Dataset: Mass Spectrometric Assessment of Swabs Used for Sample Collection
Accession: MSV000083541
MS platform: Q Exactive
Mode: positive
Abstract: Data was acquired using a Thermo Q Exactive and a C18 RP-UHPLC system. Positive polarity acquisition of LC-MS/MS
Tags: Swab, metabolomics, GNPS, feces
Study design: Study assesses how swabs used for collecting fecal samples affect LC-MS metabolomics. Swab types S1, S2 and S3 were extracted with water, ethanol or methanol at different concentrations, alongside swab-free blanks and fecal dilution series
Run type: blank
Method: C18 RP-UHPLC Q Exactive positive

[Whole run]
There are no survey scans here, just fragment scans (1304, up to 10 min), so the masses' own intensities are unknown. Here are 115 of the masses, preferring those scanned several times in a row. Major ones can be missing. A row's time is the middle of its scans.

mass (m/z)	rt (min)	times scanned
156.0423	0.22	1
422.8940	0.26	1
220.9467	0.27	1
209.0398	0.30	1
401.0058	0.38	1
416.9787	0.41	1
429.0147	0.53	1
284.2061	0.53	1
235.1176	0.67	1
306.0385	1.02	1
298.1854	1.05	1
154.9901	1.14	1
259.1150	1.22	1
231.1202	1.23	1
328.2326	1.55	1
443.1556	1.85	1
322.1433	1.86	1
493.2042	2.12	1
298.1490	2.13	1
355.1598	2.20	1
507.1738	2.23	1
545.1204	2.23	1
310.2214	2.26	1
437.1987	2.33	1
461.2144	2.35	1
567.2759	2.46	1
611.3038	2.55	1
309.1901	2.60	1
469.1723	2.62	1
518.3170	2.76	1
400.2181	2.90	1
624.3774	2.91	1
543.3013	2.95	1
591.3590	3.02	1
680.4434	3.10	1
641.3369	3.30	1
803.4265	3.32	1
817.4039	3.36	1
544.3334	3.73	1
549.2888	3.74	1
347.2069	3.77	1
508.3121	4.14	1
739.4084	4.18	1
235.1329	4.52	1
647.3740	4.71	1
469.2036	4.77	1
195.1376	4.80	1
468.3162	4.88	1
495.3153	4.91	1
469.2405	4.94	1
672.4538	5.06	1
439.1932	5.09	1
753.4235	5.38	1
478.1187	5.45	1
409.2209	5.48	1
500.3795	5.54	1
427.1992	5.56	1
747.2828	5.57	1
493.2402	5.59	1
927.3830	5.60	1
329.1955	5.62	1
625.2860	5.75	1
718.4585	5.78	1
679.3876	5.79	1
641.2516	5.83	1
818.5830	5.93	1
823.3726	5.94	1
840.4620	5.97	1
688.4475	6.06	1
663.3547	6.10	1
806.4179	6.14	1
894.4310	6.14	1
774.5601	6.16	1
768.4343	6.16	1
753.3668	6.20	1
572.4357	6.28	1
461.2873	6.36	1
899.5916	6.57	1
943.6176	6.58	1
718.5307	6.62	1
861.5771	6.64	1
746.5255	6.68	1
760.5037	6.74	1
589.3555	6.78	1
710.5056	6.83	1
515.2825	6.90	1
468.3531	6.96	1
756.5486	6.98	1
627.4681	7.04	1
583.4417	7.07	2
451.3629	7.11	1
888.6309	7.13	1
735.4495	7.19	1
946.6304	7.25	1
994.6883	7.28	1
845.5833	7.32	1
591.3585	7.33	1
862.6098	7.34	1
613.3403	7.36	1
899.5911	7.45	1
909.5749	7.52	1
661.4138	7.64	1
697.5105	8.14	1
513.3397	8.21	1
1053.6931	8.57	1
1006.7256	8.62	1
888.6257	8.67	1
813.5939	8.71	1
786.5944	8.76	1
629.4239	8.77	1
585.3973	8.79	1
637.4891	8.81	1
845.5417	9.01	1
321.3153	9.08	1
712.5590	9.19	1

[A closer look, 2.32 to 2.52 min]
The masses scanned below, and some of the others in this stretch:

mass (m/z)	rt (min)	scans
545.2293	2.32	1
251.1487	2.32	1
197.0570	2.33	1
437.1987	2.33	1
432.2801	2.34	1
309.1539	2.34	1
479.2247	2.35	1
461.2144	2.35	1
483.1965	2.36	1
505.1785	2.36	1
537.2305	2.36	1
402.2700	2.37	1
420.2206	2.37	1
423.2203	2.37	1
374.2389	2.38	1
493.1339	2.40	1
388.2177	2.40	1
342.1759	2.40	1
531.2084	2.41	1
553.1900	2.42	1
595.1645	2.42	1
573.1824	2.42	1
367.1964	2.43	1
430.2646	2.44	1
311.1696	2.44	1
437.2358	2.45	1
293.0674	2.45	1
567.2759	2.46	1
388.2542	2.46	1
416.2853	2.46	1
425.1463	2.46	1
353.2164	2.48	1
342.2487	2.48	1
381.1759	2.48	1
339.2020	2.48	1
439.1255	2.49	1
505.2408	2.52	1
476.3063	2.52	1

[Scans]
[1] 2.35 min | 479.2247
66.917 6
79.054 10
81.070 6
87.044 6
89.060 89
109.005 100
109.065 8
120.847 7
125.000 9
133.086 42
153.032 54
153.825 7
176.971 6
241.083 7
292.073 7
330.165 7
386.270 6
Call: Ion C18H40O12P+, likely [M+H]+ of C18H39O12P; structure open. Estimated probability 0.86.
Peak assignments:
79.054 C6H7+
81.070 C6H9+
87.044 C4H7O2+
89.060 C4H9O2+
109.005 C2H6O3P+
109.065 C7H9O+
125.000 C2H6O4P+
153.032 C4H10O4P+
241.083 C8H18O6P+
Candidates for C18H39O12P [M+H]+, with the chance of each:
O=P(O)(O)CCOCCOCCOCCOCCOCCOCCOCCOCCO (in silico): 0.16
tris[2-[2-(2-hydroxyethoxy)ethoxy]ethyl] phosphite, OCCOCCOCCOP(OCCOCCOCCO)OCCOCCOCCO: 0.10
none of these: 0.74

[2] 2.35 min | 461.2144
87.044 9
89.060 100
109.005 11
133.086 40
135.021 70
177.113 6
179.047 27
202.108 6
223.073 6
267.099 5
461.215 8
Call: Ion formula probably C18H38O11P+. Another ion of the same compound would help confirm this. Estimated probability 0.87.
Peak assignments:
87.044 C4H7O2+
89.060 C4H9O2+
109.005 C2H6O3P+
135.021 C4H8O3P+
179.047 C6H12O4P+
223.073 C8H16O5P+
267.099 C10H20O6P+
461.215 C18H38O11P+ (precursor)

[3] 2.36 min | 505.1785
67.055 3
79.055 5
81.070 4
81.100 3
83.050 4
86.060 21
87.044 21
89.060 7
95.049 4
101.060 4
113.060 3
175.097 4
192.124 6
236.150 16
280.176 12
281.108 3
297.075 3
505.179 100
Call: Formula candidates: C19H29N4O12+, score 0.09. By mass alone: 113.060 C6H9O2+, 101.060 C5H9O2+, 95.049 C6H7O+, 89.060 C4H9O2+, 87.044 C4H7O2+, 86.060 C4H8NO+, 83.050 C5H7O+, 81.070 C6H9+, 79.055 C6H7+. Possible markers: 89.060 (polyethylene glycol unit).

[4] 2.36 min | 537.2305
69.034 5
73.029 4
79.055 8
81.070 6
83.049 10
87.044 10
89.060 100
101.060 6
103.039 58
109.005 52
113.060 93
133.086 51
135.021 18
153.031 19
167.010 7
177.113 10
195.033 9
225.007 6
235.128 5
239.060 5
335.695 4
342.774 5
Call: By mass alone: 113.060 C6H9O2+, 103.039 C4H7O3+, 101.060 C5H9O2+, 89.060 C4H9O2+, 87.044 C4H7O2+, 83.049 C5H7O+, 81.070 C6H9+, 79.055 C6H7+, 69.034 C4H5O+. Possible markers: 89.060 (polyethylene glycol unit).

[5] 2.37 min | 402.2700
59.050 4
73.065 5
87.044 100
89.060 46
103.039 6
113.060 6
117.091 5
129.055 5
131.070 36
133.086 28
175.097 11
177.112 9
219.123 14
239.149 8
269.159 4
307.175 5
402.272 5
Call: Ion C17H40NO9+, likely [M+NH4]+ of C17H36O9; structure open. Estimated probability 0.83.
Peak assignments:
59.050 C3H7O+
73.065 C4H9O+
87.044 C4H7O2+
89.060 C4H9O2+
103.039 C4H7O3+
113.060 C6H9O2+
117.091 C6H13O2+
129.055 C6H9O3+
131.070 C6H11O3+
175.097 C8H15O4+
219.123 C10H19O5+
239.149 C10H23O6+
269.159 C11H25O7+
307.175 C14H27O7+
402.272 C17H40NO9+ (precursor)
Candidates for C17H36O9 [M+NH4]+, with the chance of each:
COCCOCCOCCOCCOCCOCCOCCOCCO: 0.28
none of these: 0.72

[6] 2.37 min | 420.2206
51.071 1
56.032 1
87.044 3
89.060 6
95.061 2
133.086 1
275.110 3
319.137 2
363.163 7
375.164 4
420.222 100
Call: Ion C17H35NNaO9+, likely [M+Na]+ of C17H35NO9; structure open. Another ion of the same compound would help confirm this. Estimated probability 0.87.
Peak assignments:
87.044 C4H7O2+
89.060 C4H9O2+
275.110 C10H20NaO7+
319.137 C12H24NaO8+
363.163 C14H28NaO9+ (C3H7N lost)
375.164 C15H28NaO9+ (C2H7N lost)
420.222 C17H35NNaO9+ (precursor)

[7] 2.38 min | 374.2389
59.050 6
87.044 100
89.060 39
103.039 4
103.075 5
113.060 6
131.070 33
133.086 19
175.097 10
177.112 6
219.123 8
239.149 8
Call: Ion formula probably C15H36NO9+. Estimated probability 0.66.
Peak assignments:
59.050 C3H7O+
87.044 C4H7O2+
89.060 C4H9O2+
103.039 C4H7O3+
103.075 C5H11O2+
113.060 C6H9O2+
131.070 C6H11O3+
175.097 C8H15O4+
239.149 C10H23O6+
Candidates for C15H32O9 [M+NH4]+, with the chance of each:
COC(O)COCCOCCOCCOCCOCCOCCO: 0.41
none of these: 0.59

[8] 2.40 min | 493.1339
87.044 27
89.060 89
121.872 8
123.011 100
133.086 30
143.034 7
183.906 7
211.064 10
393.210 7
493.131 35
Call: By mass alone: 143.034 C6H7O4+, 89.060 C4H9O2+, 87.044 C4H7O2+. Possible markers: 89.060 (polyethylene glycol unit).

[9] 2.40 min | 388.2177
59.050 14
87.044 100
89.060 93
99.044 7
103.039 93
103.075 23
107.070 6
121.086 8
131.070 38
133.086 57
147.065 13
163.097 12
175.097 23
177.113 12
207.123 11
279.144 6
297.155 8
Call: Ion formula probably C15H34NO10+. Estimated probability 0.56.
Peak assignments:
59.050 C3H7O+
87.044 C4H7O2+
89.060 C4H9O2+
99.044 C5H7O2+
103.039 C4H7O3+
103.075 C5H11O2+
107.070 C4H11O3+
121.086 C5H13O3+
131.070 C6H11O3+
147.065 C6H11O4+
163.097 C7H15O4+
175.097 C8H15O4+
207.123 C9H19O5+
279.144 C12H23O7+
297.155 C12H25O8+ (C3H9NO2 lost)
Candidates for C15H30O10 [M+NH4]+, with the chance of each:
O=C(O)OCCOCCOCCOCCOCCOCCOCCO: 0.11
none of these: 0.89

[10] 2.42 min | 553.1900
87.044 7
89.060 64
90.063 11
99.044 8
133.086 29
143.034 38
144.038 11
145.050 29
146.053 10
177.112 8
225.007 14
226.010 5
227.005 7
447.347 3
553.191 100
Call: By mass alone: 145.050 C6H9O4+, 143.034 C6H7O4+, 99.044 C5H7O2+, 89.060 C4H9O2+, 87.044 C4H7O2+. Possible markers: 89.060 (polyethylene glycol unit).

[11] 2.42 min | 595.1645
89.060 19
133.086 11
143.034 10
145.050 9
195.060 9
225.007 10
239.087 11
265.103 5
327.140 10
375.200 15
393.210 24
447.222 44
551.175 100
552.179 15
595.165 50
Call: Losses from the precursor: CO2 to 551.175. By mass alone: 145.050 C6H9O4+, 143.034 C6H7O4+, 89.060 C4H9O2+. Possible markers: 89.060 (polyethylene glycol unit).

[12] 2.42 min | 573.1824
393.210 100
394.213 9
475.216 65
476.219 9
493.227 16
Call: Ion formula probably C20H38NaO15S+. Estimated probability 0.61.
Peak assignments:
393.210 C16H34NaO9+
475.216 C20H36NaO11+ (H2O4S lost)
493.227 C20H38NaO12+ (SO3 lost)
Candidates for C20H38O15S [M+Na]+, with the chance of each:
O=C(CCC(=O)OS(=O)(=O)O)OCCOCCOCCOCCOCCOCCOCCOCCO (in silico): 0.08
O=C(O)CCC(=O)OCCOCCOCCOCCOCCOCCOCCOCCOS(=O)(=O)O (in silico): 0.06
none of these: 0.86

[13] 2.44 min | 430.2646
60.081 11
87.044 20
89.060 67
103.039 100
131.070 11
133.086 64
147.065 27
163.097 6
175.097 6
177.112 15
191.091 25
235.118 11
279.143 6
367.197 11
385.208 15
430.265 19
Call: [M+NH4]+ of C18H36O10; best candidate, uncertain: CCOC(=O)COCCOCCOCCOCCOCCOCCOCCO. Estimated probability 0.68.
Peak assignments:
87.044 C4H7O2+
89.060 C4H9O2+
103.039 C4H7O3+
131.070 C6H11O3+
147.065 C6H11O4+
163.097 C7H15O4+
175.097 C8H15O4+
191.091 C8H15O5+
235.118 C10H19O6+
367.197 C16H31O9+
385.208 C16H33O10+ (C2H7N lost)
430.265 C18H40NO10+ (precursor)
Candidates for C18H36O10 [M+NH4]+, with the chance of each:
CCOC(=O)COCCOCCOCCOCCOCCOCCOCCO: 0.68
COC(=O)CCOCCOCCOCCOCCOCCOCCOCCO: 0.05
none of these: 0.27

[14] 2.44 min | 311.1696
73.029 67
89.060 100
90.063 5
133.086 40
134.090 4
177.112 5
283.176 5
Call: [M+H]+ of C13H26O8, probably O=COCCOCCOCCOCCOCCOCCO. Estimated probability 0.71.
Peak assignments:
73.029 C3H5O2+
89.060 C4H9O2+ from *CCOCCO
283.176 C12H27O7+ (CO lost)
Candidates for C13H26O8 [M+H]+, with the chance of each:
O=COCCOCCOCCOCCOCCOCCO: 0.71
O=C(O)CCOCCOCCOCCOCCOCCO: 0.03
none of these: 0.26

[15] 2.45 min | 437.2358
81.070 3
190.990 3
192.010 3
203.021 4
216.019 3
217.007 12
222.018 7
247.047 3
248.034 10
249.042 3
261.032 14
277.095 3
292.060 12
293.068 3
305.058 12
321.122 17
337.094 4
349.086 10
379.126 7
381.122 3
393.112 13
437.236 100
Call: Ion formula probably C18H38NaO10+. Another ion of the same compound would help confirm this.

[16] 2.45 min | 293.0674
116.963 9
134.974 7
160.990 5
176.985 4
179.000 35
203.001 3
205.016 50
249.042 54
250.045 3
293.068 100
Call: Likely iron adduct ion: FeC8H19N3O5+. Estimated probability 0.72.

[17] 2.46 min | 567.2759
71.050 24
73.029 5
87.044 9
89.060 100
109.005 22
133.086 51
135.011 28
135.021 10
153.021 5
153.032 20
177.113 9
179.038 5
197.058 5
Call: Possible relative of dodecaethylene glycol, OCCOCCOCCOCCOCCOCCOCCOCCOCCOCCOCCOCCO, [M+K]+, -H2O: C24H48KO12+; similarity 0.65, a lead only. By mass alone: 89.060 C4H9O2+, 87.044 C4H7O2+, 71.050 C4H7O+. Possible markers: 89.060 (polyethylene glycol unit).

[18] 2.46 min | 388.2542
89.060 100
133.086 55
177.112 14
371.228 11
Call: [M+NH4]+ of C16H34O9, probably Octaethylene glycol, OCCOCCOCCOCCOCCOCCOCCOCCO. Estimated probability 0.79. Class: Organooxygen compounds.
Peak assignments:
89.060 C4H9O2+ from *CCOCCO
371.228 C16H35O9+ (NH3 lost)
Candidates for C16H34O9 [M+NH4]+, with the chance of each:
Octaethylene glycol, OCCOCCOCCOCCOCCOCCOCCOCCO: 0.79
none of these: 0.21

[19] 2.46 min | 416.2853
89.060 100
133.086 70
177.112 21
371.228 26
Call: Ion C18H42NO9+, likely [M+NH4]+ of C18H38O9; structure open. Estimated probability 0.84. Class: Organooxygen compounds.
Peak assignments:
89.060 C4H9O2+
371.228 C16H35O9+ (C2H7N lost)
Candidates for C18H38O9 [M+NH4]+, with the chance of each:
3,6,9,12,15,18,21,24-octaoxahexacosan-1-ol, CCOCCOCCOCCOCCOCCOCCOCCOCCO: 0.41
none of these: 0.59

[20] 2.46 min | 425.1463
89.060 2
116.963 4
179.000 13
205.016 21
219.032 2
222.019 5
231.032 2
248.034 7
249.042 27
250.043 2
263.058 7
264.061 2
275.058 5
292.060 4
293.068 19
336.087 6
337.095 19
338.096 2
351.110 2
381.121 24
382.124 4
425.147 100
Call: Likely iron adduct ion: FeC17H32NO6Na+. Estimated probability 0.68.

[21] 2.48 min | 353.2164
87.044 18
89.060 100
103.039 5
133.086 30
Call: Elutes with scan 18, and the two masses fit one molecule, C16H34O9, as [M+NH4]+ there and [M+H-H2O]+ here. So this ion is probably C16H33O8+.
Peak assignments:
87.044 C4H7O2+
89.060 C4H9O2+
103.039 C4H7O3+
Candidates, with the chance of each:
Octaethylene glycol, OCCOCCOCCOCCOCCOCCOCCOCCO as [M+H-H2O]+: 0.40
1,4,7,10,13,16,19,22-octaoxacyclotetracosane, C1COCCOCCOCCOCCOCCOCCOCCO1 as [M+H]+: 0.39
none of these: 0.21

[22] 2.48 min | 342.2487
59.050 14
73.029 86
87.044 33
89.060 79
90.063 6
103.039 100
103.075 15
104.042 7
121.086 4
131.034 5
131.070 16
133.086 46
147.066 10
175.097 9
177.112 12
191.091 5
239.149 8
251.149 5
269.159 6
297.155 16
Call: By mass alone: 131.070 C6H11O3+, 131.034 C5H7O4+, 103.075 C5H11O2+, 103.039 C4H7O3+, 89.060 C4H9O2+, 87.044 C4H7O2+, 73.029 C3H5O2+, 59.050 C3H7O+. Possible markers: 89.060 (polyethylene glycol unit).

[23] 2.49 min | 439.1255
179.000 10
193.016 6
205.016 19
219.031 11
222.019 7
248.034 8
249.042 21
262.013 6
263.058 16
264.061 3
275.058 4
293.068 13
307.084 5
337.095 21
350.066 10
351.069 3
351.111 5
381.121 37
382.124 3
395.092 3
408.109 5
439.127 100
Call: Losses from the precursor: C5H8O4 to 307.084, C6H10O4 to 293.068.

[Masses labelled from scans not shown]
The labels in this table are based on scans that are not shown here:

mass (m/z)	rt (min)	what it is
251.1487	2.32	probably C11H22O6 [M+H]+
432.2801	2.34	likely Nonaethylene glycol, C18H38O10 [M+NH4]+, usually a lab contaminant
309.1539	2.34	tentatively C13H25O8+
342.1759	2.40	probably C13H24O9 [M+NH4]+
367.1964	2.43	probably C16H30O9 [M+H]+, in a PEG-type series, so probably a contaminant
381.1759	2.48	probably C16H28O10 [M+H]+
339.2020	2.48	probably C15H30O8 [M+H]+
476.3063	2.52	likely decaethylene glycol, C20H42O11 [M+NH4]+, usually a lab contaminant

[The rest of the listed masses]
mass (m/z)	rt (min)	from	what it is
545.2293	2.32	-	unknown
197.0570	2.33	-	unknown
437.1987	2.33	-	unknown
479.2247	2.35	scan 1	probably C18H39O12P [M+H]+, in a PEG-type series, so probably a contaminant
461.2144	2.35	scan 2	tentatively C18H38O11P+
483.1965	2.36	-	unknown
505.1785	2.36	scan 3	unknown
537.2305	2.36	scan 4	unknown
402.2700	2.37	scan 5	probably C17H36O9 [M+NH4]+
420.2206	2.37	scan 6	probably C17H35NO9 [M+Na]+
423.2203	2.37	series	probably a PEG-type polymer or detergent, in a series with steps of C2H4O
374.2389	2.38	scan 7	tentatively C15H36NO9+
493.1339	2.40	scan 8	unknown
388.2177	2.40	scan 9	tentatively C15H34NO10+
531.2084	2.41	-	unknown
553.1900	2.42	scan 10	unknown
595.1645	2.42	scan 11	unknown
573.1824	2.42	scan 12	tentatively C20H38NaO15S+
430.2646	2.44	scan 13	tentatively CCOC(=O)COCCOCCOCCOCCOCCOCCOCCO, C18H36O10 [M+NH4]+, usually a lab contaminant
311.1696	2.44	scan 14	likely O=COCCOCCOCCOCCOCCOCCO, C13H26O8 [M+H]+, usually a lab contaminant
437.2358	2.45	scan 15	tentatively C18H38NaO10+
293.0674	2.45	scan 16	probably an iron adduct ion
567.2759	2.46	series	probably a PEG-type polymer or detergent, in a series with steps of C2H4O
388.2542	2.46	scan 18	likely Octaethylene glycol, C16H34O9 [M+NH4]+, usually a lab contaminant
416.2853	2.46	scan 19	probably C18H38O9 [M+NH4]+
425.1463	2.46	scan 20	probably an iron adduct ion
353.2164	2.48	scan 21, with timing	probably [M+H-H2O]+ of the molecule that gives 388.2542 (likely Octaethylene glycol), usually a lab contaminant
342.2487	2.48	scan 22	unknown
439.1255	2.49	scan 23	unknown
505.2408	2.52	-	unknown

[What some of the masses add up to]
- At 2.46 min, 2 masses probably come from one molecule, likely Octaethylene glycol (C16H34O9), usually a lab contaminant: 388.2542 [M+NH4]+ and 353.2164 [M+H-H2O]+.